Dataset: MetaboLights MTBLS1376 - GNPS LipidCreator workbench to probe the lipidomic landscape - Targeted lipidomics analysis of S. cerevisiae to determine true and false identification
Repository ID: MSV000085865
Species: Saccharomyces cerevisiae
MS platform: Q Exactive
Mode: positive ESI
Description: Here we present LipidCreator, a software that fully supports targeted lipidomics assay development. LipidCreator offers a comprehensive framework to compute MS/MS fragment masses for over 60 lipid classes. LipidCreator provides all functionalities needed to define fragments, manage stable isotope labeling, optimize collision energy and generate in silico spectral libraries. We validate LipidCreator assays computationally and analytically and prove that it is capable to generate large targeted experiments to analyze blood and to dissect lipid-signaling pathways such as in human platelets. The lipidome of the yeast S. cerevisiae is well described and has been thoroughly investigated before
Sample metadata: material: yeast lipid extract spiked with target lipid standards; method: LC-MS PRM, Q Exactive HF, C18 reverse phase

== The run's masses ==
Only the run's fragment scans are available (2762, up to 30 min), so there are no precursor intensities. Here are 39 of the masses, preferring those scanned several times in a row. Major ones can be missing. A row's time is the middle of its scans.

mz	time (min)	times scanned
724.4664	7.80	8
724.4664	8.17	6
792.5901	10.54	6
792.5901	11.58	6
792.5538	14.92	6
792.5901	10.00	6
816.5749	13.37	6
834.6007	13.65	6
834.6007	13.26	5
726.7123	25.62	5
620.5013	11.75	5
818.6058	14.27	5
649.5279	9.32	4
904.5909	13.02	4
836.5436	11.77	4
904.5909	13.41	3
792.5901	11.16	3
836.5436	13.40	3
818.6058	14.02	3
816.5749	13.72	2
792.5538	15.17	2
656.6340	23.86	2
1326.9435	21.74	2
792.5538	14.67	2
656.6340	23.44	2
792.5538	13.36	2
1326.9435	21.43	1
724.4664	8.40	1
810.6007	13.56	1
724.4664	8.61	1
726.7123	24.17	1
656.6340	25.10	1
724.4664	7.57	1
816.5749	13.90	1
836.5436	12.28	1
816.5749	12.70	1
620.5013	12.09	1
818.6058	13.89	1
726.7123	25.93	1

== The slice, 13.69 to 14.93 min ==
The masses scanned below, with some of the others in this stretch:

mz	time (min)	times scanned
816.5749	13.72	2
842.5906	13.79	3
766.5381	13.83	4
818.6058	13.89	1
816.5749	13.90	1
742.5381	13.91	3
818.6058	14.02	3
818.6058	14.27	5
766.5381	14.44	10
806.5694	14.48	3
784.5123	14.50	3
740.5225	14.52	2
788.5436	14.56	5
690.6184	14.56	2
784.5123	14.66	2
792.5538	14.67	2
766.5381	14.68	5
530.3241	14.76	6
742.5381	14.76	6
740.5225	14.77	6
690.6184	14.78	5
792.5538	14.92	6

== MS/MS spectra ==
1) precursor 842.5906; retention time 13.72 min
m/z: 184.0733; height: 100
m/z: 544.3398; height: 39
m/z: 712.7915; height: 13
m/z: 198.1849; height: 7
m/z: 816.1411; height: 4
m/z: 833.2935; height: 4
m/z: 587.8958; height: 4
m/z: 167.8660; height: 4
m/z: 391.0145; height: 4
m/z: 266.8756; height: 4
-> Best ion formula, uncertain: C46H85NO10P+.
Assigned peaks: m/z 184.0733 C5H15NO4P+ | m/z 198.1849 C12H24NO+ | m/z 544.3398 C28H51NO7P+

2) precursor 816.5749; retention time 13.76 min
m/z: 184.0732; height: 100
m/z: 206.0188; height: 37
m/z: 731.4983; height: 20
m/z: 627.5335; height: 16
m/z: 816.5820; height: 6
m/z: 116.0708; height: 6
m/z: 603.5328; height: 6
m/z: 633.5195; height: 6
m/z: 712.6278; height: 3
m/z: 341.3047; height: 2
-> Likely the lipid PS 38:2 (C44H82NO10P, [M+H]+).
Assigned peaks: m/z 116.0708 C5H10NO2+ | m/z 184.0732 C5H15NO4P+ | m/z 627.5335 C41H71O4+ | m/z 816.5820 C44H83NO10P+ (precursor)

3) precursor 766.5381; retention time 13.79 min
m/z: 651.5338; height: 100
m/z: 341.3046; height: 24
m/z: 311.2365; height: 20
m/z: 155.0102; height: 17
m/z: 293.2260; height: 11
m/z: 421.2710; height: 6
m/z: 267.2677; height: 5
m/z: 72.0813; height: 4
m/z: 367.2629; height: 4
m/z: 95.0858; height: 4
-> Best ion formula, uncertain: C43H77NO8P+. Class: Glycerophospholipids.
Assigned peaks: m/z 155.0102 C3H8O5P+ | m/z 267.2677 C18H35O+ | m/z 293.2260 C22H29+ | m/z 311.2365 C22H31O+ | m/z 341.3046 C21H41O3+ | m/z 367.2629 C25H35O2+ | m/z 421.2710 C21H42O6P+ | m/z 651.5338 C39H74NO4P+•

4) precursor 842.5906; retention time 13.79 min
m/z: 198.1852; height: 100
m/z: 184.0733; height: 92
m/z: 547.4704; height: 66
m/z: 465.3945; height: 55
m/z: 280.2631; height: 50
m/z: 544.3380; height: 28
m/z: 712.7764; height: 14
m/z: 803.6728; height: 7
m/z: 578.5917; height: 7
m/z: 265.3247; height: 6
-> Best ion formula, uncertain: C46H85NO10P+. Class: Glycerophospholipids.
Assigned peaks: m/z 184.0733 C5H15NO4P+ | m/z 198.1852 C12H24NO+ | m/z 280.2631 C18H34NO+ | m/z 465.3945 C29H53O4+

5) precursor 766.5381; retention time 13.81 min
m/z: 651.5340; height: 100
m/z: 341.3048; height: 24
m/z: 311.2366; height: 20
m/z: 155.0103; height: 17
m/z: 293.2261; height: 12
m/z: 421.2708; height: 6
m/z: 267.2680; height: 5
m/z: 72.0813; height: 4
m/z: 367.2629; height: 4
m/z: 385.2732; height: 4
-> Best ion formula, uncertain: C43H77NO8P+. Class: Glycerophospholipids.
Assigned peaks: m/z 155.0103 C3H8O5P+ | m/z 267.2680 C18H35O+ | m/z 293.2261 C22H29+ | m/z 311.2366 C22H31O+ | m/z 341.3048 C21H41O3+ | m/z 367.2629 C25H35O2+ | m/z 421.2708 C21H42O6P+ | m/z 651.5340 C39H74NO4P+•

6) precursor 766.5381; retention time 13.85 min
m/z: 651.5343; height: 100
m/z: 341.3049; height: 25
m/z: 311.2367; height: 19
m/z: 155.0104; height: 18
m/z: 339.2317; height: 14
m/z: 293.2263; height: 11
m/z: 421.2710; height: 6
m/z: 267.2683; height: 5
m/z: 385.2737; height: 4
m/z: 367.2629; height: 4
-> Best ion formula, uncertain: C43H77NO8P+. Class: Glycerophospholipids.
Assigned peaks: m/z 155.0104 C3H8O5P+ | m/z 267.2683 C18H35O+ | m/z 293.2263 C22H29+ | m/z 311.2367 C22H31O+ | m/z 339.2317 C23H31O2+ | m/z 341.3049 C21H41O3+ | m/z 367.2629 C25H35O2+ | m/z 385.2737 C25H37O3+ | m/z 421.2710 C21H42O6P+ | m/z 651.5343 C39H74NO4P+•

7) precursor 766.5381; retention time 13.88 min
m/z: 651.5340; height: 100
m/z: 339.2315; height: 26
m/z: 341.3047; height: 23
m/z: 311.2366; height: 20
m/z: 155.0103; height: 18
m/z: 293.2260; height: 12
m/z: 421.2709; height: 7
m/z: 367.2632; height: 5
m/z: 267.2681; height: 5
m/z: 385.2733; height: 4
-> Best ion formula, uncertain: C43H77NO8P+. Class: Glycerophospholipids.
Assigned peaks: m/z 155.0103 C3H8O5P+ | m/z 267.2681 C18H35O+ | m/z 293.2260 C22H29+ | m/z 311.2366 C22H31O+ | m/z 339.2315 C23H31O2+ | m/z 341.3047 C21H41O3+ | m/z 367.2632 C25H35O2+ | m/z 385.2733 C25H37O3+ | m/z 421.2709 C21H42O6P+ | m/z 651.5340 C39H74NO4P+•

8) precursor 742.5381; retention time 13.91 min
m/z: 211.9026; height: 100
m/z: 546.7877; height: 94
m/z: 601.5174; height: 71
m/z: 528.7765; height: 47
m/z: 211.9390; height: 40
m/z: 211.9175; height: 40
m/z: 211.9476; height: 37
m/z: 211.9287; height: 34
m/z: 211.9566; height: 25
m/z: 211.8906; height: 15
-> Lipid: PE 36:3 (C41H76NO8P, [M+H]+).

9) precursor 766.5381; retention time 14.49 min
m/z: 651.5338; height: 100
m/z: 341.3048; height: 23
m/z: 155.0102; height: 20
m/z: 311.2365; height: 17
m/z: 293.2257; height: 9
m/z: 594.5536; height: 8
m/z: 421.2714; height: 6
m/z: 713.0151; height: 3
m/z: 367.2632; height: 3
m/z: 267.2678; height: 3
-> Best ion formula, uncertain: C43H77NO8P+. Class: Glycerophospholipids.
Assigned peaks: m/z 155.0102 C3H8O5P+ | m/z 293.2257 C22H29+ | m/z 311.2365 C22H31O+ | m/z 341.3048 C21H41O3+ | m/z 421.2714 C21H42O6P+ | m/z 651.5338 C39H74NO4P+•

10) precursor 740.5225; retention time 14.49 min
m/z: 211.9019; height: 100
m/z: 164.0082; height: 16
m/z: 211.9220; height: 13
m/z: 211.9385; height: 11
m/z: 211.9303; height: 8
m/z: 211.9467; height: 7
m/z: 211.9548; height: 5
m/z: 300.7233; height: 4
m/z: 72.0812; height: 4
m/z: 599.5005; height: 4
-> Best ion formula, uncertain: C39H76NNaO8P+. A better scan would help confirm this. Much of the strong signal is not assigned to this ion.

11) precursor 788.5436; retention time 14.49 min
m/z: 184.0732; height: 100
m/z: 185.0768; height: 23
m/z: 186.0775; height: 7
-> Likely the lipid PS 36:2 (C42H78NO10P, [M+H]+).
Assigned peaks: m/z 184.0732 C5H15NO4P+

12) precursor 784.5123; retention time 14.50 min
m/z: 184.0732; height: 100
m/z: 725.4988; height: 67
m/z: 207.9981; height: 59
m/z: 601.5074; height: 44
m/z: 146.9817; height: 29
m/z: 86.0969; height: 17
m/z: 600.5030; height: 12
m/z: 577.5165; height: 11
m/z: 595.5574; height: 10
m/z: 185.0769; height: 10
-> A weak lead: PS 36:4, C42H74NO10P, [M+H]+.
Assigned peaks: m/z 86.0969 C5H12N+ | m/z 184.0732 C5H15NO4P+ | m/z 601.5074 C38H67NO4+• | m/z 725.4988 C40H72NO8P+•

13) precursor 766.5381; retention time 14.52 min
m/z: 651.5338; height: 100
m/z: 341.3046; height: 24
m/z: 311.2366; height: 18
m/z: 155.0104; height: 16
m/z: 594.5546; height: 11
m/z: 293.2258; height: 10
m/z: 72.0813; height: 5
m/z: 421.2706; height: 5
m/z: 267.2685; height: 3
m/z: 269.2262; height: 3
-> Best ion formula, uncertain: C43H77NO8P+. Class: Glycerophospholipids.
Assigned peaks: m/z 155.0104 C3H8O5P+ | m/z 293.2258 C22H29+ | m/z 311.2366 C22H31O+ | m/z 341.3046 C21H41O3+ | m/z 421.2706 C21H42O6P+ | m/z 651.5338 C39H74NO4P+•

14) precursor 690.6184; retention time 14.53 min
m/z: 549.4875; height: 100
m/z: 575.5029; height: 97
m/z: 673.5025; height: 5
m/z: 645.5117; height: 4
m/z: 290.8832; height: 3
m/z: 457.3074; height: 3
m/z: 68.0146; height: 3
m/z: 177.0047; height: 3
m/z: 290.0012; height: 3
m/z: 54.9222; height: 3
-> Likely inorganic or metal-containing ion. A better scan would help confirm this.

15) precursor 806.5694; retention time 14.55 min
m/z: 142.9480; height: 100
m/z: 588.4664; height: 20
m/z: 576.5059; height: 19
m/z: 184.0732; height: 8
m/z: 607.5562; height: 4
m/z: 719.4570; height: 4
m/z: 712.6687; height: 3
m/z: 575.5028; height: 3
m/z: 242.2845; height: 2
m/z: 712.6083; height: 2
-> Composition C46H81NO8P+; not identified further. Much of the strong signal is not assigned to this ion.

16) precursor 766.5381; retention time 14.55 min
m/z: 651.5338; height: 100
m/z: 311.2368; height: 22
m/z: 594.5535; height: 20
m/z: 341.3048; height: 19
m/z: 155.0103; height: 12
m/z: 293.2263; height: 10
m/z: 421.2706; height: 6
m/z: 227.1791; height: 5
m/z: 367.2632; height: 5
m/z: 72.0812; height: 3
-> Best ion formula, uncertain: C43H77NO8P+. Class: Glycerophospholipids.
Assigned peaks: m/z 155.0103 C3H8O5P+ | m/z 227.1791 C17H23+ | m/z 293.2263 C22H29+ | m/z 311.2368 C22H31O+ | m/z 341.3048 C21H41O3+ | m/z 367.2632 C25H35O2+ | m/z 421.2706 C21H42O6P+ | m/z 651.5338 C39H74NO4P+•

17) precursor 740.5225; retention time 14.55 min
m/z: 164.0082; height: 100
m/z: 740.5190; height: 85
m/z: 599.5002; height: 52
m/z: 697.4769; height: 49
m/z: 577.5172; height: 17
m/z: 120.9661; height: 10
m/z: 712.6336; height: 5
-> Likely formula C39H76NO8P ([M+Na]+, ion C39H76NNaO8P+). Class: Glycerophospholipids. A better scan would help confirm this.
Assigned peaks: m/z 164.0082 C2H8NNaO4P+ | m/z 577.5172 C35H70NaO4+ (loss of C4H6NO4P) | m/z 599.5002 C37H68NaO4+ (loss of C2H8NO4P) | m/z 697.4769 C37H71NaO8P+ (loss of C2H5N) | m/z 740.5190 C39H76NNaO8P+ (precursor)

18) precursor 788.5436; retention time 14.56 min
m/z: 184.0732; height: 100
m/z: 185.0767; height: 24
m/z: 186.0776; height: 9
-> Likely the lipid PS 36:2 (C42H78NO10P, [M+H]+).
Assigned peaks: m/z 184.0732 C5H15NO4P+

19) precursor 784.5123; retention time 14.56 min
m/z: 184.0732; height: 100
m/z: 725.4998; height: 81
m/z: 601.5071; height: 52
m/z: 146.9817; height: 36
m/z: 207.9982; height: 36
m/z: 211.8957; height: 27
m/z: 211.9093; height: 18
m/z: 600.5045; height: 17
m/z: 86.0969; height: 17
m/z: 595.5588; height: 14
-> A weak lead: PS 36:4, C42H74NO10P, [M+H]+.
Assigned peaks: m/z 86.0969 C5H12N+ | m/z 184.0732 C5H15NO4P+ | m/z 601.5071 C38H67NO4+• | m/z 725.4998 C40H72NO8P+•

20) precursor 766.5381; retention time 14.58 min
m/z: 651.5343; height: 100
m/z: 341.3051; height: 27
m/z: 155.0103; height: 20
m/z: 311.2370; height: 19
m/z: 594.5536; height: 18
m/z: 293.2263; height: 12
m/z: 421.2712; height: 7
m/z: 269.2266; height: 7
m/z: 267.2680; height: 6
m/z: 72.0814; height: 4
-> Best ion formula, uncertain: C43H77NO8P+. Class: Glycerophospholipids.
Assigned peaks: m/z 155.0103 C3H8O5P+ | m/z 267.2680 C18H35O+ | m/z 269.2266 C20H29+ | m/z 293.2263 C22H29+ | m/z 311.2370 C22H31O+ | m/z 341.3051 C21H41O3+ | m/z 421.2712 C21H42O6P+ | m/z 651.5343 C39H74NO4P+•

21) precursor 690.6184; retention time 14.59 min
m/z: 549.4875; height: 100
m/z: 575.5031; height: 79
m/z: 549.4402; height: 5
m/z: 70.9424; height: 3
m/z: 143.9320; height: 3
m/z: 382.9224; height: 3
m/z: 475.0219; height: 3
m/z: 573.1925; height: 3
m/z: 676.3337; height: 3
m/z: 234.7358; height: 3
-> Likely inorganic or metal-containing ion. A better scan would help confirm this.

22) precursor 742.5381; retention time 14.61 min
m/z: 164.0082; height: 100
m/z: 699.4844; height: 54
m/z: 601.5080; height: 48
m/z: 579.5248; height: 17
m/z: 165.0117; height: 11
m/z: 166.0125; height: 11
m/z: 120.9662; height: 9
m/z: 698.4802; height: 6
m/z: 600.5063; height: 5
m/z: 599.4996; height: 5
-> Best ion formula, uncertain: C41H77NO8P+. This spectrum alone may not be enough to confirm it.

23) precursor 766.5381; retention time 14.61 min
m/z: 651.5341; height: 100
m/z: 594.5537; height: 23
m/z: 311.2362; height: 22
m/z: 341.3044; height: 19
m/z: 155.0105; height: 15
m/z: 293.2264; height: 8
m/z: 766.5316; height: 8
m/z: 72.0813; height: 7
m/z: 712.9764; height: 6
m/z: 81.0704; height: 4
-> Best ion formula, uncertain: C43H77NO8P+. Class: Glycerophospholipids.
Assigned peaks: m/z 155.0105 C3H8O5P+ | m/z 293.2264 C22H29+ | m/z 311.2362 C22H31O+ | m/z 341.3044 C21H41O3+ | m/z 651.5341 C39H74NO4P+• | m/z 766.5316 C43H77NO8P+ (precursor)

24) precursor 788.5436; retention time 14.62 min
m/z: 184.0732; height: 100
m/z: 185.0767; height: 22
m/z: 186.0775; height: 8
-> Likely the lipid PS 36:2 (C42H78NO10P, [M+H]+).
Assigned peaks: m/z 184.0732 C5H15NO4P+

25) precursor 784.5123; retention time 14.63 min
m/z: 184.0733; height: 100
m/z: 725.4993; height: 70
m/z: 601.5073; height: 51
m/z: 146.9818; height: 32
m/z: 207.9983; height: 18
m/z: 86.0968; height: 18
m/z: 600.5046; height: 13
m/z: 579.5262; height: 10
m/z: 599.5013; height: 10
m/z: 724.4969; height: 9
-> A weak lead: PS 36:4, C42H74NO10P, [M+H]+.
Assigned peaks: m/z 86.0968 C5H12N+ | m/z 184.0733 C5H15NO4P+ | m/z 601.5073 C38H67NO4+• | m/z 725.4993 C40H72NO8P+•

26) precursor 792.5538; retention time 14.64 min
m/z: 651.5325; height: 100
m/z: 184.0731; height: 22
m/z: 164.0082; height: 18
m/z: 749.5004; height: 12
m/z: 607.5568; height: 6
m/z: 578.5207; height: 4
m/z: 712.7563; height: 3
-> Best ion formula, uncertain: C43H80NNaO8P+. Class: Glycerophospholipids.
Assigned peaks: m/z 164.0082 C2H8NNaO4P+ | m/z 651.5325 C41H72NaO4+ (loss of C2H8NO4P)

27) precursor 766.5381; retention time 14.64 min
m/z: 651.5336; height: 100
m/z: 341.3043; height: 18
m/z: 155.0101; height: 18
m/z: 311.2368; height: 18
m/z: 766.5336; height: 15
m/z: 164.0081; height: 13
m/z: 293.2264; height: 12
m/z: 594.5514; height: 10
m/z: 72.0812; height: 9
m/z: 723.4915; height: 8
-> Best ion formula, uncertain: C43H77NO8P+.

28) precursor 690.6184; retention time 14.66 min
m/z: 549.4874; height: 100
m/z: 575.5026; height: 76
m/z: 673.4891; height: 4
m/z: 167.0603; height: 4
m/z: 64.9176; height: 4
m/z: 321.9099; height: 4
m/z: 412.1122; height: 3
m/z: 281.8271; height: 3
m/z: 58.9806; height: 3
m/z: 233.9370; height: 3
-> Likely inorganic or metal-containing ion. A better scan would help confirm this.

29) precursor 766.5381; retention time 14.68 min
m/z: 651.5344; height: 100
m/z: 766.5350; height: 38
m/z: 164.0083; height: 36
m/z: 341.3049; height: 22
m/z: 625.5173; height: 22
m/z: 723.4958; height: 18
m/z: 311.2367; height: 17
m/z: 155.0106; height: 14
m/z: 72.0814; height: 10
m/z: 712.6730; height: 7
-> A weak lead: PE 38:5, C43H76NO8P, [M+H]+.
Assigned peaks: m/z 72.0814 C4H10N+ | m/z 155.0106 C3H8O5P+ | m/z 311.2367 C22H31O+ | m/z 341.3049 C21H41O3+ | m/z 651.5344 C39H74NO4P+• | m/z 723.4958 C41H72O8P+ (loss of C2H5N) | m/z 766.5350 C43H77NO8P+ (precursor)

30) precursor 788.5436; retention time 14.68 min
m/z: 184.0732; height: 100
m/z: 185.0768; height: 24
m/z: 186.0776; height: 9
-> Likely the lipid PS 36:2 (C42H78NO10P, [M+H]+).
Assigned peaks: m/z 184.0732 C5H15NO4P+

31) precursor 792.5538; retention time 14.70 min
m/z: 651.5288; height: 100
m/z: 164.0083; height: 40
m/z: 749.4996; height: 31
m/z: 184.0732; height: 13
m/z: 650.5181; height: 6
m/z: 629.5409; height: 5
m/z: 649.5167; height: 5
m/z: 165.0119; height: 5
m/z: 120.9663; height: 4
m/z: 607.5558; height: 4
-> Best ion formula, uncertain: C43H80NNaO8P+.

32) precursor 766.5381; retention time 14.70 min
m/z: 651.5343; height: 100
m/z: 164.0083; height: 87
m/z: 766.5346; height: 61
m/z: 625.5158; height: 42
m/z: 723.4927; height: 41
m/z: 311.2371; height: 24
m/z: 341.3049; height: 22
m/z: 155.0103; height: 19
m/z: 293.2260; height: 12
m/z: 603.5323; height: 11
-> A weak lead: PE 38:5, C43H76NO8P, [M+H]+.

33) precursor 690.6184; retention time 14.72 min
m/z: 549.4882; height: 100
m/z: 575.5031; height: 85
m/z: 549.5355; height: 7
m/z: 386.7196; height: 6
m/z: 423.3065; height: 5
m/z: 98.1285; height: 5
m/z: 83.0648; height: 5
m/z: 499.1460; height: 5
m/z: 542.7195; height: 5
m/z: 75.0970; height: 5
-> Likely inorganic or metal-containing ion. A better scan would help confirm this.

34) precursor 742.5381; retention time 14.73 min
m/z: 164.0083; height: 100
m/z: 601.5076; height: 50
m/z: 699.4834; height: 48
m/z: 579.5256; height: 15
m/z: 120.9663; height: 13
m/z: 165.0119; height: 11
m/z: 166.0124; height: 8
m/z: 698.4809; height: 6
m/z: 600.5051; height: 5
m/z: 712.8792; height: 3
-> Best ion formula, uncertain: C41H77NO8P+. This spectrum alone may not be enough to confirm it.

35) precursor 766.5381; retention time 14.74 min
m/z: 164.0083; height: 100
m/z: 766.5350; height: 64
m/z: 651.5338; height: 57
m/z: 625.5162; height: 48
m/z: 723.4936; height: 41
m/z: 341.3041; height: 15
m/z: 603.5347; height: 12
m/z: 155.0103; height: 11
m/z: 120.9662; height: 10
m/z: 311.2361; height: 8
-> Best ion formula, uncertain: C43H77NO8P+.

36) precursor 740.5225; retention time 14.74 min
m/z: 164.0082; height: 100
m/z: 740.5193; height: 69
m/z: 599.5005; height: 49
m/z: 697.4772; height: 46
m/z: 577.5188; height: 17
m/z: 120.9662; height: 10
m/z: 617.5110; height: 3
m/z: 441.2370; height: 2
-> Likely formula C39H76NO8P ([M+Na]+, ion C39H76NNaO8P+). Class: Glycerophospholipids.
Assigned peaks: m/z 164.0082 C2H8NNaO4P+ | m/z 599.5005 C37H68NaO4+ (loss of C2H8NO4P) | m/z 697.4772 C37H71NaO8P+ (loss of C2H5N) | m/z 740.5193 C39H76NNaO8P+ (precursor)

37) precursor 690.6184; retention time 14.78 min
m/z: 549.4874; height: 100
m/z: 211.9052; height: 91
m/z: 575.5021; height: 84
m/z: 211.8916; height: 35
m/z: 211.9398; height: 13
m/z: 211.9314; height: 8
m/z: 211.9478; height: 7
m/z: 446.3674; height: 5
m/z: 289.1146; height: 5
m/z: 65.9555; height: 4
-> Likely inorganic or metal-containing ion.

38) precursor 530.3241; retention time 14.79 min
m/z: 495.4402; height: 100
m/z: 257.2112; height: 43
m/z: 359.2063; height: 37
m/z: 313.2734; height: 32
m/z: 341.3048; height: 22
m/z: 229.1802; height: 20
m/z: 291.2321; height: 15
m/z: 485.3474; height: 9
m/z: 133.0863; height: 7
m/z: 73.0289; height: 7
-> By mass alone: 133.0863 C6H13O3+, 73.0289 C3H5O2+.

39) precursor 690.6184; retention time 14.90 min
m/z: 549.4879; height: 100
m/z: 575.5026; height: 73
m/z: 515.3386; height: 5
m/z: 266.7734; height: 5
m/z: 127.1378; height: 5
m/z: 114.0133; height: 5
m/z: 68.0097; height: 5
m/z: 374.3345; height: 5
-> Likely inorganic or metal-containing ion. A better scan would help confirm this.

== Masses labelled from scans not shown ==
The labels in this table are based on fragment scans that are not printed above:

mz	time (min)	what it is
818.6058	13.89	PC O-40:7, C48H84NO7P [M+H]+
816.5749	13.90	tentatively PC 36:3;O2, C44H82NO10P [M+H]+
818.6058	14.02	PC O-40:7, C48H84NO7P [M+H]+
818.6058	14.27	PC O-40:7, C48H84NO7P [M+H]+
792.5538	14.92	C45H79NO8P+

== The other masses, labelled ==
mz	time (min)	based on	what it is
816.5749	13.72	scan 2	likely PS 38:2, C44H82NO10P [M+H]+
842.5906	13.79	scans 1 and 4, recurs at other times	tentatively C46H85NO10P+ (perhaps background, or a peak's tail)
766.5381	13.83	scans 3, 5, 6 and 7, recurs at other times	tentatively C43H77NO8P+ (perhaps background, or a peak's tail)
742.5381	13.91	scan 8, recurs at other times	PE 36:3, C41H76NO8P [M+H]+ (perhaps background, or a peak's tail)
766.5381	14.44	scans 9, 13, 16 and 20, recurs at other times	tentatively C43H77NO8P+ (perhaps background, or a peak's tail)
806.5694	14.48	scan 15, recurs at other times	probably C46H81NO8P+ (the spectrum may be mixed) (perhaps background, or a peak's tail)
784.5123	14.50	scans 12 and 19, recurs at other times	tentatively PS 36:4, C42H74NO10P [M+H]+ (perhaps background, or a peak's tail)
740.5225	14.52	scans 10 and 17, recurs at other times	probably C39H76NO8P [M+Na]+ (perhaps background, or a peak's tail)
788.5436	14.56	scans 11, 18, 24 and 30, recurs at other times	likely PS 36:2, C42H78NO10P [M+H]+ (perhaps background, or a peak's tail)
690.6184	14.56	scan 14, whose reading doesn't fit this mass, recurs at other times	unassigned (perhaps background, or a peak's tail)
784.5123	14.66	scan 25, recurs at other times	tentatively PS 36:4, C42H74NO10P [M+H]+ (perhaps background, or a peak's tail)
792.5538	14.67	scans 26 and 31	tentatively C43H80NNaO8P+
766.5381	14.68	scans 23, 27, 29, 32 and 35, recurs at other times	tentatively PE 38:5, C43H76NO8P [M+H]+ (perhaps background, or a peak's tail)
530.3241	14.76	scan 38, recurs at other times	unassigned (perhaps background, or a peak's tail)
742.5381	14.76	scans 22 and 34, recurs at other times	tentatively C41H77NO8P+ (perhaps background, or a peak's tail)
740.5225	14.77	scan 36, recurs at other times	probably C39H76NO8P [M+Na]+ (perhaps background, or a peak's tail)
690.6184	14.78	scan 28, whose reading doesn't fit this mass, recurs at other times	unassigned (perhaps background, or a peak's tail)